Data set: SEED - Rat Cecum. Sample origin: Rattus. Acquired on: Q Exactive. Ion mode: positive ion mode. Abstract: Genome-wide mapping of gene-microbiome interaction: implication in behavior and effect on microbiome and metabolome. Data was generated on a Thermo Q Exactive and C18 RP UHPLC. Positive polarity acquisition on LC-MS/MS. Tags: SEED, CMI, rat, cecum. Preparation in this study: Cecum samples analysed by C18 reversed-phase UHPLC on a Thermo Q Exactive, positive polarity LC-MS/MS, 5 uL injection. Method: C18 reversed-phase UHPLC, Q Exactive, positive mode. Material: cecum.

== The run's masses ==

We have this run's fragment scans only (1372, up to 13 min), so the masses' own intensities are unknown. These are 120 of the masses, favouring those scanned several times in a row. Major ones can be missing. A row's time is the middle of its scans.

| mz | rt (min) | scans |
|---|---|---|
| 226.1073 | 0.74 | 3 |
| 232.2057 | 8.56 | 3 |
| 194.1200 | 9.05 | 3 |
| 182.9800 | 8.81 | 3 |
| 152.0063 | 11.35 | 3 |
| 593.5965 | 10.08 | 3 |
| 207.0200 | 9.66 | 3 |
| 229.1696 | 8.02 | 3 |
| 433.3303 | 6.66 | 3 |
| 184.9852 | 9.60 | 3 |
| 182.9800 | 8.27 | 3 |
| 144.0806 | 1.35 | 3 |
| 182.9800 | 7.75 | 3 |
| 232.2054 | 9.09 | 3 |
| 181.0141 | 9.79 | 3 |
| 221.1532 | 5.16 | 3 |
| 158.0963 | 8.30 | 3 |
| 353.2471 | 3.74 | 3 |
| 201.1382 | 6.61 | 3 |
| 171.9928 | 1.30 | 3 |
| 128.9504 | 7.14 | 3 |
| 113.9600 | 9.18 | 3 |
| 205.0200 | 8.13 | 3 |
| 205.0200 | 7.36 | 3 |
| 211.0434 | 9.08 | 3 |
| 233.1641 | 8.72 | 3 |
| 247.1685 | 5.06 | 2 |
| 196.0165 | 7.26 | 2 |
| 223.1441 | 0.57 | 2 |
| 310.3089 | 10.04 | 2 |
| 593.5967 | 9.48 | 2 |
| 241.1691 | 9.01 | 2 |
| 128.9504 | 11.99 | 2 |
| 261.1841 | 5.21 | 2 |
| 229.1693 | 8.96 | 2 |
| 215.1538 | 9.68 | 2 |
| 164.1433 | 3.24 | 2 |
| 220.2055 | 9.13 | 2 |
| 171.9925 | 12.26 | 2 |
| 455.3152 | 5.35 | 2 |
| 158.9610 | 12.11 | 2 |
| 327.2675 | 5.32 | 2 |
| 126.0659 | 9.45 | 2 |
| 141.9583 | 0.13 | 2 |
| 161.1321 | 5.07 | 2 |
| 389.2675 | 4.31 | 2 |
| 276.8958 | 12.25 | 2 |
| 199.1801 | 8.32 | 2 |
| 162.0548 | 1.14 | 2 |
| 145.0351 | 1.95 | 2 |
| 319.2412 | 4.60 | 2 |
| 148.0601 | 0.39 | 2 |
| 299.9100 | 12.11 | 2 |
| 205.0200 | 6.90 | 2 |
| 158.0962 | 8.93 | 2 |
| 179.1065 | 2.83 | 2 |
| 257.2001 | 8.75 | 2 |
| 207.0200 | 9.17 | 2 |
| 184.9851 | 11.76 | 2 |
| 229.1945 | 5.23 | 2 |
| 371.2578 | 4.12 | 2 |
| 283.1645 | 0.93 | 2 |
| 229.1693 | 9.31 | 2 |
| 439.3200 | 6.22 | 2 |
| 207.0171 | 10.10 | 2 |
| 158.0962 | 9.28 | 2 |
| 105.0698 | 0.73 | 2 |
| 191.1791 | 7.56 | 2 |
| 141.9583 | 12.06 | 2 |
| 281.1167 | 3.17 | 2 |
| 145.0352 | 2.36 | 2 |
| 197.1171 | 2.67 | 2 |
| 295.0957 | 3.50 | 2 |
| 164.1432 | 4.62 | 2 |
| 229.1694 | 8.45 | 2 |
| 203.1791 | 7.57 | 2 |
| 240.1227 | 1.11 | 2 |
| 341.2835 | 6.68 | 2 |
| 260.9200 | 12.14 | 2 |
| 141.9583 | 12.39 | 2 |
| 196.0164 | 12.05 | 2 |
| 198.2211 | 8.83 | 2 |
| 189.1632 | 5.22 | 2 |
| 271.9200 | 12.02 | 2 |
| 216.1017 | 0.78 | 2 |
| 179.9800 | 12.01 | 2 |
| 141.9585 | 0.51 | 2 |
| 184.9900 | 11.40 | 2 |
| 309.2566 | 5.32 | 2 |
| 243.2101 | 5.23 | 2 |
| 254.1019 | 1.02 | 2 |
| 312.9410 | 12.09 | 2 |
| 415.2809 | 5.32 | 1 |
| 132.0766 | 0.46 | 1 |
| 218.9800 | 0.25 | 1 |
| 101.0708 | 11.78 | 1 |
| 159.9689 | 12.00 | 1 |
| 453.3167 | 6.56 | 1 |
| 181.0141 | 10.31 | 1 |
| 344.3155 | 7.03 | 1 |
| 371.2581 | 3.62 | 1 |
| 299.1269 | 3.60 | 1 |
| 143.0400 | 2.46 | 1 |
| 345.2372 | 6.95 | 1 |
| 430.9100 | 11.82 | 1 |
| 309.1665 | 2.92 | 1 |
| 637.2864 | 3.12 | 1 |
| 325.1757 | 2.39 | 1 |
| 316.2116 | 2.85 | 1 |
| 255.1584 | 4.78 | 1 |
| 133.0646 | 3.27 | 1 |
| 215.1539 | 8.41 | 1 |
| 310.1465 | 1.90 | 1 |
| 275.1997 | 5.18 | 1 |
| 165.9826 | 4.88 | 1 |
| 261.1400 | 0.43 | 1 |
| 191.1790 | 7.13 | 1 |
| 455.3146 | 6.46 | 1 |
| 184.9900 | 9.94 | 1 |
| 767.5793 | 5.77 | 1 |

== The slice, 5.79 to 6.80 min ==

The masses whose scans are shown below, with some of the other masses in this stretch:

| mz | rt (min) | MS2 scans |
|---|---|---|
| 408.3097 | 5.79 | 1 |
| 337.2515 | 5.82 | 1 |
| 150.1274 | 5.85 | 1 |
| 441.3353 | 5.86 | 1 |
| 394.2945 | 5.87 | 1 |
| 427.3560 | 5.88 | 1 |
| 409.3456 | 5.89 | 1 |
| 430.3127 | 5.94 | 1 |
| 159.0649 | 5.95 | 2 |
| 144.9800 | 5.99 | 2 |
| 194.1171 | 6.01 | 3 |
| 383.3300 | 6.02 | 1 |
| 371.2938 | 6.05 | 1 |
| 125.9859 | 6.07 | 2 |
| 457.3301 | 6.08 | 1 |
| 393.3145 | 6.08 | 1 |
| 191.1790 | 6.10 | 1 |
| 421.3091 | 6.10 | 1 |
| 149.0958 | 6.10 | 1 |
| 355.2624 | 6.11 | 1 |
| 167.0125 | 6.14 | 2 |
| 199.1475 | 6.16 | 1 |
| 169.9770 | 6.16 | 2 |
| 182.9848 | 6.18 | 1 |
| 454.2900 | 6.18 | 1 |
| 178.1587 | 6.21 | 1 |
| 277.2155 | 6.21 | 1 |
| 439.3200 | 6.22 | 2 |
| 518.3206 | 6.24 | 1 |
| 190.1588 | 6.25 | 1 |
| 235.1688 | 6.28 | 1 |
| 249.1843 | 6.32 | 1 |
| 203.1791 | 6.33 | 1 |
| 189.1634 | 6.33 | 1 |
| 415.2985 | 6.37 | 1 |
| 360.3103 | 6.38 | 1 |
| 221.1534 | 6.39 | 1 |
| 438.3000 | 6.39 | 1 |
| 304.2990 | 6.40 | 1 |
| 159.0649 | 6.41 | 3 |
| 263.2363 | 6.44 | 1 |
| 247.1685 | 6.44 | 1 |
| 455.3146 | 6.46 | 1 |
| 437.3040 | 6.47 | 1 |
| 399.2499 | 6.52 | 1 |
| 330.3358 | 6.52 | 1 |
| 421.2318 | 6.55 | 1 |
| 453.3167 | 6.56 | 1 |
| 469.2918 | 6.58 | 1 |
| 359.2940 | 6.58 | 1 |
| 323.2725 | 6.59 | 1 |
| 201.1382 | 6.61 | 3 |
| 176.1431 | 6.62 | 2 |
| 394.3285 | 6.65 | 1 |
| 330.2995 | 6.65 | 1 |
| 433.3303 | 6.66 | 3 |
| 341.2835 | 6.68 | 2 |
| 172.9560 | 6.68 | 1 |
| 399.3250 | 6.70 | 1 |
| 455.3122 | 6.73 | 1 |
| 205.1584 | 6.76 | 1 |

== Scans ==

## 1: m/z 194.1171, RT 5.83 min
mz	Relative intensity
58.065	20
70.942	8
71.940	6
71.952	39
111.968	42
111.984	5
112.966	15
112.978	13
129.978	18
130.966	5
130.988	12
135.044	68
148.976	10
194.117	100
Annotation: Likely formula C11H16NO2 ([M]+, ion C11H16NO2+).

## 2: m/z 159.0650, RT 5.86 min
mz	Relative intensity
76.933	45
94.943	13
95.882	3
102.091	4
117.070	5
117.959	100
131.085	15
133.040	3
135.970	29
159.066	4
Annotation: Reads as inorganic or metal-containing ion. (p = 0.80)

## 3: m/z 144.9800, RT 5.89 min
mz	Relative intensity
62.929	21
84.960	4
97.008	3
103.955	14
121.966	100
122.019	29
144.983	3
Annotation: Reads as inorganic or metal-containing ion. (p = 0.80)

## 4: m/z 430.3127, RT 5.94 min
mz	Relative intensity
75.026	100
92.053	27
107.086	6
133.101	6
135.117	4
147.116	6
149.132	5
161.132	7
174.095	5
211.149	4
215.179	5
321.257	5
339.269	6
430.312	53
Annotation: Likely formula C27H47NO3S ([M+H-2H2O]+, ion C27H44NOS+). A better scan would help confirm this. (p = 0.75).
Chance of each structure for C27H47NO3S [M+H-2H2O]+: CSCCNC(=O)CCC(C)C1CCC2C3C(O)CC4CC(O)CCC4(C)C3CCC12C, p=0.17; CSCCNC(=O)CCC(C)C1CCC2C3CC(O)C4CC(O)CCC4(C)C3CCC12C (in silico), p=0.08; CSCCNC(=O)CCC(C)C1CCC2C3CCC4CC(O)CCC4(C)C3CC(O)C12C, p=0.03; not listed, p=0.72
Assigned peaks: 75.026 = C3H7S+; 92.053 = C3H10NS+; 107.086 = C8H11+; 133.101 = C10H13+; 135.117 = C10H15+; 147.116 = C11H15+; 149.132 = C11H17+; 161.132 = C12H17+; 174.095 = C8H16NOS+; 215.179 = C16H23+; 321.257 = C24H33+; 339.269 = C24H35O+ (C3H9NS lost); 430.312 = C27H44NOS+ (precursor)

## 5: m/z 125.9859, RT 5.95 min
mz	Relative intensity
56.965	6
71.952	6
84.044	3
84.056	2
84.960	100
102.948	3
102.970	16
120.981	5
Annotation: Likely calcium adduct ion: CaC3H4NO2+. (p = 0.65)

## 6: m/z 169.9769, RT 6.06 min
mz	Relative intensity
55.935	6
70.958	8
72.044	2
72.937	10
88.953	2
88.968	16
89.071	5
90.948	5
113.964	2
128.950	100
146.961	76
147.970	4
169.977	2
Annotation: Reads as inorganic or metal-containing ion. (p = 0.80)

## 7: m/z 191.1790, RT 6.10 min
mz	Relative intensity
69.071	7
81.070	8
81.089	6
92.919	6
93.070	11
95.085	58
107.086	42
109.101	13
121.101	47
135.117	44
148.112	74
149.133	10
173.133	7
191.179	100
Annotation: The ion is C14H23+. (p = 1.00).
Assigned peaks: 69.071 = C5H9+; 81.070 = C6H9+; 93.070 = C7H9+ (C7H14 lost); 95.085 = C7H11+ (C7H12 lost); 107.086 = C8H11+ (C6H12 lost); 109.101 = C8H13+ (C6H10 lost); 121.101 = C9H13+ (C5H10 lost); 135.117 = C10H15+ (C4H8 lost); 191.179 = C14H23+ (precursor)

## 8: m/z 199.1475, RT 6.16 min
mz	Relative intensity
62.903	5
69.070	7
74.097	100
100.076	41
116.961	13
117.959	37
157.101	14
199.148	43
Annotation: The ion is C15H19+. A better scan would help confirm this. Some main peaks are unassigned, so the spectrum may be mixed.

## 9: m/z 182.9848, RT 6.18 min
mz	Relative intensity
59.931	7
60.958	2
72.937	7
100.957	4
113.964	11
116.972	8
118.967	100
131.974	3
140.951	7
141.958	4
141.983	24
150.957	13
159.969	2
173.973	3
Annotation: Reads as inorganic or metal-containing ion. (p = 0.80)

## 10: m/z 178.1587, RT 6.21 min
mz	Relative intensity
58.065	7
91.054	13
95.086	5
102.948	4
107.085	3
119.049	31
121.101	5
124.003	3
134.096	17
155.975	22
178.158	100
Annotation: Ion formula probably C12H20N+.

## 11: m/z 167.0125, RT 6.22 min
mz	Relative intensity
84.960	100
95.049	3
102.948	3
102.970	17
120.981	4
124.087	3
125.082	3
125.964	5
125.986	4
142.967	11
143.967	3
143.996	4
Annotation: Reads as inorganic or metal-containing ion. (p = 0.80)

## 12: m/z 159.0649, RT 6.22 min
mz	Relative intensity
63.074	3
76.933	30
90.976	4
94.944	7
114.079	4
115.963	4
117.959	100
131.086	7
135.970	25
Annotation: Reads as inorganic or metal-containing ion. (p = 0.80)

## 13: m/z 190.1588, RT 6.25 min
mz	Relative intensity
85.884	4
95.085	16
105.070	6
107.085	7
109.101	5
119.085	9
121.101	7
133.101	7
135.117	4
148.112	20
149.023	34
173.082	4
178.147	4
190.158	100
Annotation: The ion is C13H20N+. (p = 0.97).
Chance of each structure for C13H19N [M+H]+: C=C1CCC(C)C(C)(C)C1C=CC#N, p=0.06; CC1(C)CCC=C2CC(C#N)CCC21, p=0.04; N-(1-phenylpropan-2-yl)but-3-en-1-amine, C=CCCNC(C)Cc1ccccc1, p=0.04; not listed, p=0.86
Assigned peaks: 95.085 = C7H11+ (C6H9N lost); 105.070 = C8H9+ (C5H11N lost); 107.085 = C8H11+ (C5H9N lost); 109.101 = C8H13+ (C5H7N lost); 119.085 = C9H11+ (C4H9N lost); 121.101 = C9H13+ (C4H7N lost); 133.101 = C10H13+ (C3H7N lost); 135.117 = C10H15+ (C3H5N lost); 148.112 = C10H14N+ (C3H6 lost); 190.158 = C13H20N+ (precursor)

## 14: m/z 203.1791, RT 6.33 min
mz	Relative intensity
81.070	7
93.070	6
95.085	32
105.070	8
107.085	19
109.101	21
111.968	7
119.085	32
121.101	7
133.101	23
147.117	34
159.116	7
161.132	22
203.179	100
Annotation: The ion is C15H23+. (p = 1.00).
Assigned peaks: 81.070 = C6H9+; 93.070 = C7H9+; 95.085 = C7H11+; 105.070 = C8H9+ (C7H14 lost); 107.085 = C8H11+ (C7H12 lost); 109.101 = C8H13+ (C7H10 lost); 119.085 = C9H11+ (C6H12 lost); 121.101 = C9H13+ (C6H10 lost); 133.101 = C10H13+ (C5H10 lost); 147.117 = C11H15+ (C4H8 lost); 159.116 = C12H15+ (C3H8 lost); 161.132 = C12H17+ (C3H6 lost); 203.179 = C15H23+ (precursor)

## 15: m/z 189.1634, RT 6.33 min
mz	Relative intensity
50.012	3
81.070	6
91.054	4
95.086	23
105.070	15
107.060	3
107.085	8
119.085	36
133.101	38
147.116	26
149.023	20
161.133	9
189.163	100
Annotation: The ion is C14H21+. (p = 1.00).
Assigned peaks: 81.070 = C6H9+; 91.054 = C7H7+ (C7H14 lost); 95.086 = C7H11+ (C7H10 lost); 105.070 = C8H9+ (C6H12 lost); 107.085 = C8H11+ (C6H10 lost); 119.085 = C9H11+ (C5H10 lost); 133.101 = C10H13+ (C4H8 lost); 147.116 = C11H15+ (C3H6 lost); 161.133 = C12H17+ (C2H4 lost); 189.163 = C14H21+ (precursor)

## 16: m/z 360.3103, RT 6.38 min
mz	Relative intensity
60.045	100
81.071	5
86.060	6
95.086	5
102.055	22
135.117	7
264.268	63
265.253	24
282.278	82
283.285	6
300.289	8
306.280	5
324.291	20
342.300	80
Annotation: [M+H]+ of Cer 20:0;O3, C20H41NO4; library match, given at the level the spectrum supports. Sum composition; the individual chains are not resolved. Class: ceramide.
Assigned peaks: 60.045 = C2H6NO+; 81.071 = C6H9+; 86.060 = C4H8NO+; 95.086 = C7H11+; 102.055 = C4H8NO2+; 135.117 = C10H15+; 264.268 = C18H34N+; 265.253 = C18H33O+; 282.278 = C18H36NO+ (C2H6O3 lost); 300.289 = C18H38NO2+ (C2H4O2 lost); 324.291 = C20H38NO2+ (2 H2O lost); 342.300 = C20H40NO3+ (H2O lost)

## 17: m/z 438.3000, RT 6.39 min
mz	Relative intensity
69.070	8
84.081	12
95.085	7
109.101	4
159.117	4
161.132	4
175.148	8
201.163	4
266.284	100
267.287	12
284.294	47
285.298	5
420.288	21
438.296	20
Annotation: [M+H]+ of LPE O-16:1, C21H44NO6P. (p = 0.92).
Assigned peaks: 69.070 = C5H9+; 84.081 = C5H10N+; 95.085 = C7H11+; 109.101 = C8H13+; 159.117 = C12H15+; 161.132 = C12H17+; 175.148 = C13H19+; 201.163 = C15H21+; 266.284 = C18H36N+; 284.294 = C18H38NO+; 420.288 = C21H43NO5P+ (H2O lost); 438.296 = C21H45NO6P+ (precursor)

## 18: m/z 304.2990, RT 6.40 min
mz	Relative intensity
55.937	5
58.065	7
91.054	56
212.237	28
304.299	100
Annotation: [M]+ of C21H38N: Benzododecinium, CCCCCCCCCCCC[N+](C)(C)Cc1ccccc1, or an isomer much like it. (p = 0.97). Class: Benzene and substituted derivatives.
Assigned peaks: 58.065 = C3H8N+; 91.054 = C7H7+; 212.237 = C14H30N+ (C7H8 lost); 304.299 = C21H38N+ (precursor)

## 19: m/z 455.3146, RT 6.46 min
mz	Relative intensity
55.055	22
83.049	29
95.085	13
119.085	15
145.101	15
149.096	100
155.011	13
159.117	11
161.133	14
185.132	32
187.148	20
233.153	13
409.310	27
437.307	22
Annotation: The ion is C29H43O4+. (p = 0.97).
Assigned peaks: 55.055 = C4H7+; 83.049 = C5H7O+; 95.085 = C7H11+; 119.085 = C9H11+; 145.101 = C11H13+; 149.096 = C10H13O+; 159.117 = C12H15+; 161.133 = C12H17+; 185.132 = C14H17+; 187.148 = C14H19+; 233.153 = C15H21O2+; 409.310 = C28H41O2+ (CH2O2 lost)

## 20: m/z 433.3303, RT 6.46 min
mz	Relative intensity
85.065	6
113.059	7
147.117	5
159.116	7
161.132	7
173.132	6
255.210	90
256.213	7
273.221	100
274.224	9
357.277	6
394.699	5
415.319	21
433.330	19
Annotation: The ion is C27H45O4+. (p = 1.00).
Assigned peaks: 85.065 = C5H9O+; 113.059 = C6H9O2+; 147.117 = C11H15+; 159.116 = C12H15+; 161.132 = C12H17+; 173.132 = C13H17+; 255.210 = C19H27+; 273.221 = C19H29O+; 357.277 = C24H37O2+ (C3H8O2 lost); 415.319 = C27H43O3+ (H2O lost); 433.330 = C27H45O4+ (precursor)

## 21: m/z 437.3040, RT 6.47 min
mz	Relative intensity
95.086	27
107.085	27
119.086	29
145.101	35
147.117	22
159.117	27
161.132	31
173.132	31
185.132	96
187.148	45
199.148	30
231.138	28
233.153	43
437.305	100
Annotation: The ion is C29H41O3+. (p = 1.00).
Assigned peaks: 95.086 = C7H11+; 107.085 = C8H11+; 119.086 = C9H11+; 145.101 = C11H13+; 147.117 = C11H15+; 159.117 = C12H15+; 161.132 = C12H17+; 173.132 = C13H17+; 185.132 = C14H17+; 187.148 = C14H19+; 199.148 = C15H19+; 231.138 = C15H19O2+; 233.153 = C15H21O2+; 437.305 = C29H41O3+ (precursor)

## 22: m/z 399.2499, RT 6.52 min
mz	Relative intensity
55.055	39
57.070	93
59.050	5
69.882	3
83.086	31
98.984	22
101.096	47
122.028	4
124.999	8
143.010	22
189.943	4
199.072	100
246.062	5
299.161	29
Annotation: Best structure, with high confidence: Tri(butoxyethyl)phosphate, CCCCOCCOP(=O)(OCCOCCCC)OCCOCCCC (C18H39O7P, [M+H]+). (p = 0.97). Class: Organic phosphoric acids and derivatives.
Chance of each structure for C18H39O7P [M+H]+: Tri(butoxyethyl)phosphate, CCCCOCCOP(=O)(OCCOCCCC)OCCOCCCC, p=0.97; not listed, p=0.03
Assigned peaks: 55.055 = C4H7+; 57.070 = C4H9+ (*CCCC); 59.050 = C3H7O+; 83.086 = C6H11+; 98.984 = H4O4P+; 101.096 = C6H13O+ (*CCOCCCC); 124.999 = C2H6O4P+; 143.010 = C2H8O5P+; 199.072 = C6H16O5P+; 299.161 = C12H28O6P+ (*OP(=O)(OCCOCCCC)OCCOCCCC)

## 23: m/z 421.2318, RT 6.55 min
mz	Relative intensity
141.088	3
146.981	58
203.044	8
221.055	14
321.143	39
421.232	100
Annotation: Elutes with scan 22, and together they fit one molecule, C18H39O7P, as [M+H]+ there and [M+Na]+ here. The ion is then C18H39NaO7P+.
Chance of each structure for C18H39O7P [M+Na]+: Tri(butoxyethyl)phosphate, CCCCOCCOP(=O)(OCCOCCCC)OCCOCCCC, p=0.17; not listed, p=0.83
Assigned peaks: 141.088 = C6H14NaO2+; 146.981 = C2H5NaO4P+; 203.044 = C6H13NaO4P+; 221.055 = C6H15NaO5P+; 321.143 = C12H27NaO6P+; 421.232 = C18H39NaO7P+ (precursor)

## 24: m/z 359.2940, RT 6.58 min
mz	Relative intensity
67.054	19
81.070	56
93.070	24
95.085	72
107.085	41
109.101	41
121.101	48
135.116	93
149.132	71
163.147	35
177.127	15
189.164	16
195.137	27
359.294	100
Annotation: Lithocholic acid, C24H40O3, [M+H-H2O]+, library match (level 2). SMILES CC(CCC(=O)O)C1CCC2C3CCC4CC(O)CCC4(C)C3CCC12C. Belongs to Steroids and steroid derivatives.
Assigned peaks: 67.054 = C5H7+; 81.070 = C6H9+; 93.070 = C7H9+; 95.085 = C7H11+; 107.085 = C8H11+; 109.101 = C8H13+; 121.101 = C9H13+; 135.116 = C10H15+; 149.132 = C11H17+; 163.147 = C12H19+; 177.127 = C12H17O+; 189.164 = C14H21+; 195.137 = C12H19O2+; 359.294 = C24H39O2+ (precursor)

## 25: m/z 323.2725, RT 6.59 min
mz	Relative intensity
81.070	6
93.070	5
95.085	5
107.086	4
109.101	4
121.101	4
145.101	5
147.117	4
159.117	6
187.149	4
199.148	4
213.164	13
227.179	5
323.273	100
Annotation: The ion is C24H35+. (p = 0.99).
Assigned peaks: 81.070 = C6H9+; 93.070 = C7H9+; 95.085 = C7H11+; 107.086 = C8H11+; 109.101 = C8H13+; 121.101 = C9H13+; 145.101 = C11H13+; 147.117 = C11H15+; 159.117 = C12H15+; 187.149 = C14H19+; 199.148 = C15H19+; 213.164 = C16H21+; 227.179 = C17H23+ (C7H12 lost); 323.273 = C24H35+ (precursor)

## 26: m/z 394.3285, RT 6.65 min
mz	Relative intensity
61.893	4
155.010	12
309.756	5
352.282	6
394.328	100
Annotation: Ion formula probably C22H45NNaO3+.

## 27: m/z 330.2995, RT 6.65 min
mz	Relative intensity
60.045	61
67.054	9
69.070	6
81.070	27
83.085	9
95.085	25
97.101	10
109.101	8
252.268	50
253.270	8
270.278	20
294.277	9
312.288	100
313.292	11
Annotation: Likely formula C19H39NO3 ([M+H]+, ion C19H40NO3+). (p = 0.99). Class: Sphingolipids.
Assigned peaks: 60.045 = C2H6NO+; 67.054 = C5H7+; 69.070 = C5H9+; 81.070 = C6H9+; 83.085 = C6H11+; 95.085 = C7H11+; 97.101 = C7H13+; 109.101 = C8H13+; 252.268 = C17H34N+ (C2H6O3 lost); 270.278 = C17H36NO+ (C2H4O2 lost); 312.288 = C19H38NO2+ (H2O lost)

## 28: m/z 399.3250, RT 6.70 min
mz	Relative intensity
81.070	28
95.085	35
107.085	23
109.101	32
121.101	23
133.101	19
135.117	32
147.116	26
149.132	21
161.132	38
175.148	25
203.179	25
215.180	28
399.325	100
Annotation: Likely formula C27H46O4 ([M+H-2H2O]+, ion C27H43O2+). (p = 0.73). Class: Steroids and steroid derivatives.
Chance of each structure: 3beta,7beta-Dihydroxy-5beta-cholestan-26-oic acid, CC(CCCC(C)C1CCC2C3C(O)CC4CC(O)CCC4(C)C3CCC12C)C(=O)O as [M+H-2H2O]+, p=0.21; 3-hydroxy-5-cholestenoic acid, CC(CCCC(C)C1CCC2C3CC=C4CC(O)CCC4(C)C3CCC12C)C(=O)O as [M+H-H2O]+, p=0.20; not listed, p=0.59
Assigned peaks: 81.070 = C6H9+; 95.085 = C7H11+; 107.085 = C8H11+; 109.101 = C8H13+; 121.101 = C9H13+; 133.101 = C10H13+; 135.117 = C10H15+; 147.116 = C11H15+; 149.132 = C11H17+; 161.132 = C12H17+; 175.148 = C13H19+; 203.179 = C15H23+; 215.180 = C16H23+; 399.325 = C27H43O2+ (precursor)

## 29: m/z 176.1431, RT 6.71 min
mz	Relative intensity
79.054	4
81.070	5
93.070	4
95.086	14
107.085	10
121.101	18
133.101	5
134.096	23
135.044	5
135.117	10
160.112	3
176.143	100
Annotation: The ion is C12H18N+. (p = 0.99).
Assigned peaks: 79.054 = C6H7+ (C6H11N lost); 81.070 = C6H9+ (C6H9N lost); 93.070 = C7H9+ (C5H9N lost); 95.086 = C7H11+ (C5H7N lost); 107.085 = C8H11+ (C4H7N lost); 121.101 = C9H13+ (C3H5N lost); 133.101 = C10H13+ (C2H5N lost); 134.096 = C9H12N+ (C3H6 lost); 135.117 = C10H15+ (C2H3N lost); 160.112 = C11H14N+ (CH4 lost); 176.143 = C12H18N+ (precursor)

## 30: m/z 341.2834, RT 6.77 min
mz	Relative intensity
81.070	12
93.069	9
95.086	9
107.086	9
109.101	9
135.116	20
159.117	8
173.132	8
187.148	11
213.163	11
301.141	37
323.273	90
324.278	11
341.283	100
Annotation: The ion is C24H37O+. (p = 1.00). Class: Steroids and steroid derivatives.
Chance of each structure: CC(CCC=O)C1CCC2C3CCC4CC(O)CCC4(C)C3=CCC12C as [M+H-H2O]+, p=0.04; CC(=O)CCCC1CCC2C3CC=C4CC(O)CCC4(C)C3CCC12C as [M+H-H2O]+, p=0.03; Lithocholic acid, CC(CCC(=O)O)C1CCC2C3CCC4CC(O)CCC4(C)C3CCC12C as [M+H-2H2O]+, p=0.03; not listed, p=0.90
Assigned peaks: 81.070 = C6H9+; 93.069 = C7H9+; 95.086 = C7H11+; 107.086 = C8H11+; 109.101 = C8H13+; 135.116 = C10H15+; 159.117 = C12H15+; 173.132 = C13H17+; 187.148 = C14H19+; 213.163 = C16H21+; 323.273 = C24H35+ (H2O lost); 341.283 = C24H37O+ (precursor)

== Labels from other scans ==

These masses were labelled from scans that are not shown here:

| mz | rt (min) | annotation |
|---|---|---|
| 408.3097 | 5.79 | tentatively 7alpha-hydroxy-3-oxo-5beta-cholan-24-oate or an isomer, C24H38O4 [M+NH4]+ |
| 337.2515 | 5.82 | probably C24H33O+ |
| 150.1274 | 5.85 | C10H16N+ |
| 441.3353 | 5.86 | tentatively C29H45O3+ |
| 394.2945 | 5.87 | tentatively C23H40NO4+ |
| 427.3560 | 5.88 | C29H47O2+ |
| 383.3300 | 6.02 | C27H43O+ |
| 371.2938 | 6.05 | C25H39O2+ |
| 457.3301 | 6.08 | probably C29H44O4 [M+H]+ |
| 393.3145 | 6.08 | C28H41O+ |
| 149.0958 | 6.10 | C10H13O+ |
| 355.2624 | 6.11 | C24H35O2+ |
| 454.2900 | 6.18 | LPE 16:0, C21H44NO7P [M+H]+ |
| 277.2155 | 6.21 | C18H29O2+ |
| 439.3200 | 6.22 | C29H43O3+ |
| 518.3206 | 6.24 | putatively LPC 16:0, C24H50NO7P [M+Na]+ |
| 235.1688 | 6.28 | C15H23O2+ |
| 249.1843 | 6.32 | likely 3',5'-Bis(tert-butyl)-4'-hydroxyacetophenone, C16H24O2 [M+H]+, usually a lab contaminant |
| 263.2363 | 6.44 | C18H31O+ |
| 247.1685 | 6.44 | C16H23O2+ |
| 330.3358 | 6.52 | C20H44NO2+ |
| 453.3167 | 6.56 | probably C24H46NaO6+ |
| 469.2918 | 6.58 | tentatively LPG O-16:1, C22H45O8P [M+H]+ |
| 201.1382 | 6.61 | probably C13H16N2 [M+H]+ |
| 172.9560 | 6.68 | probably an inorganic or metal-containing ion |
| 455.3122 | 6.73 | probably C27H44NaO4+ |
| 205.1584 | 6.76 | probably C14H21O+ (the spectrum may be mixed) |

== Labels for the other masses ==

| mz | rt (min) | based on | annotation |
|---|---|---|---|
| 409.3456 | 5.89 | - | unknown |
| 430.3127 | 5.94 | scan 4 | probably C27H47NO3S [M+H-2H2O]+ |
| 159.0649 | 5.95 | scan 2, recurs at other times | probably an inorganic or metal-containing ion (perhaps background, or a peak's tail) |
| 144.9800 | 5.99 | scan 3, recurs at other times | probably an inorganic or metal-containing ion (perhaps background, or a peak's tail) |
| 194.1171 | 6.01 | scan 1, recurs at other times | probably C11H16NO2 [M]+ (perhaps background, or a peak's tail) |
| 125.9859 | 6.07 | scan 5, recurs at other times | probably a calcium adduct ion (perhaps background, or a peak's tail) |
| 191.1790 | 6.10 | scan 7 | C14H23+ |
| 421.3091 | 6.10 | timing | probably [M+H-2H2O]+ of the molecule that gives 457.3301 (C29H44O4) |
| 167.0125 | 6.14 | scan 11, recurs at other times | probably an inorganic or metal-containing ion (perhaps background, or a peak's tail) |
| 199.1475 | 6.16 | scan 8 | probably C15H19+ (the spectrum may be mixed) |
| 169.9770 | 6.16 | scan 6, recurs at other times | probably an inorganic or metal-containing ion (perhaps background, or a peak's tail) |
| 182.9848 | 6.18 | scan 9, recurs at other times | probably an inorganic or metal-containing ion (perhaps background, or a peak's tail) |
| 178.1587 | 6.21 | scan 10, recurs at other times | tentatively C12H20N+ (perhaps background, or a peak's tail) |
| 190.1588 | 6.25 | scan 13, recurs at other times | C13H20N+ (perhaps background, or a peak's tail) |
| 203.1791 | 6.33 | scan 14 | C15H23+ |
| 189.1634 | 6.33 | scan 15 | C14H21+ |
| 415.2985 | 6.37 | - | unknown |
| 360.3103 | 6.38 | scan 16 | putatively Cer 20:0;O3, C20H41NO4 [M+H]+ |
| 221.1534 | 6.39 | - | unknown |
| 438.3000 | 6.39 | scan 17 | LPE O-16:1, C21H44NO6P [M+H]+ |
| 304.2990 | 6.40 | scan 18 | Benzododecinium or an isomer, C21H38N [M]+, usually a lab contaminant |
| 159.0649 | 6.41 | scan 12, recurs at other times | probably an inorganic or metal-containing ion (perhaps background, or a peak's tail) |
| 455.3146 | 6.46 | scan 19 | C29H43O4+ |
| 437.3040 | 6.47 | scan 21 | C29H41O3+ |
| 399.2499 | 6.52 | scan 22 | Tri(butoxyethyl)phosphate, C18H39O7P [M+H]+, usually a lab contaminant |
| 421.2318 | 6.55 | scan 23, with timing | probably [M+Na]+ of the molecule that gives 399.2499 (Tri(butoxyethyl)phosphate), usually a lab contaminant |
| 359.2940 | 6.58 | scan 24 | putatively Lithocholic acid, C24H40O3 [M+H-H2O]+ |
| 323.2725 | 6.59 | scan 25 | C24H35+ |
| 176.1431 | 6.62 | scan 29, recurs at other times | C12H18N+ (perhaps background, or a peak's tail) |
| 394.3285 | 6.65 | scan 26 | tentatively C22H45NNaO3+ |
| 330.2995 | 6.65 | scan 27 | probably C19H39NO3 [M+H]+ |
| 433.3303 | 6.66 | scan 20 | C27H45O4+ |
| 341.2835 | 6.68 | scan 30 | C24H37O+ |
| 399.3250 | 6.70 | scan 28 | probably C27H46O4 [M+H-2H2O]+ |

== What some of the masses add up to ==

- At 6.08 min, 2 masses probably come from one molecule, C29H44O4: 457.3301 [M+H]+ and 421.3091 [M+H-2H2O]+.
- At 6.52 min, 2 masses probably come from one molecule, Tri(butoxyethyl)phosphate (C18H39O7P), usually a lab contaminant: 399.2499 [M+H]+ and 421.2318 [M+Na]+.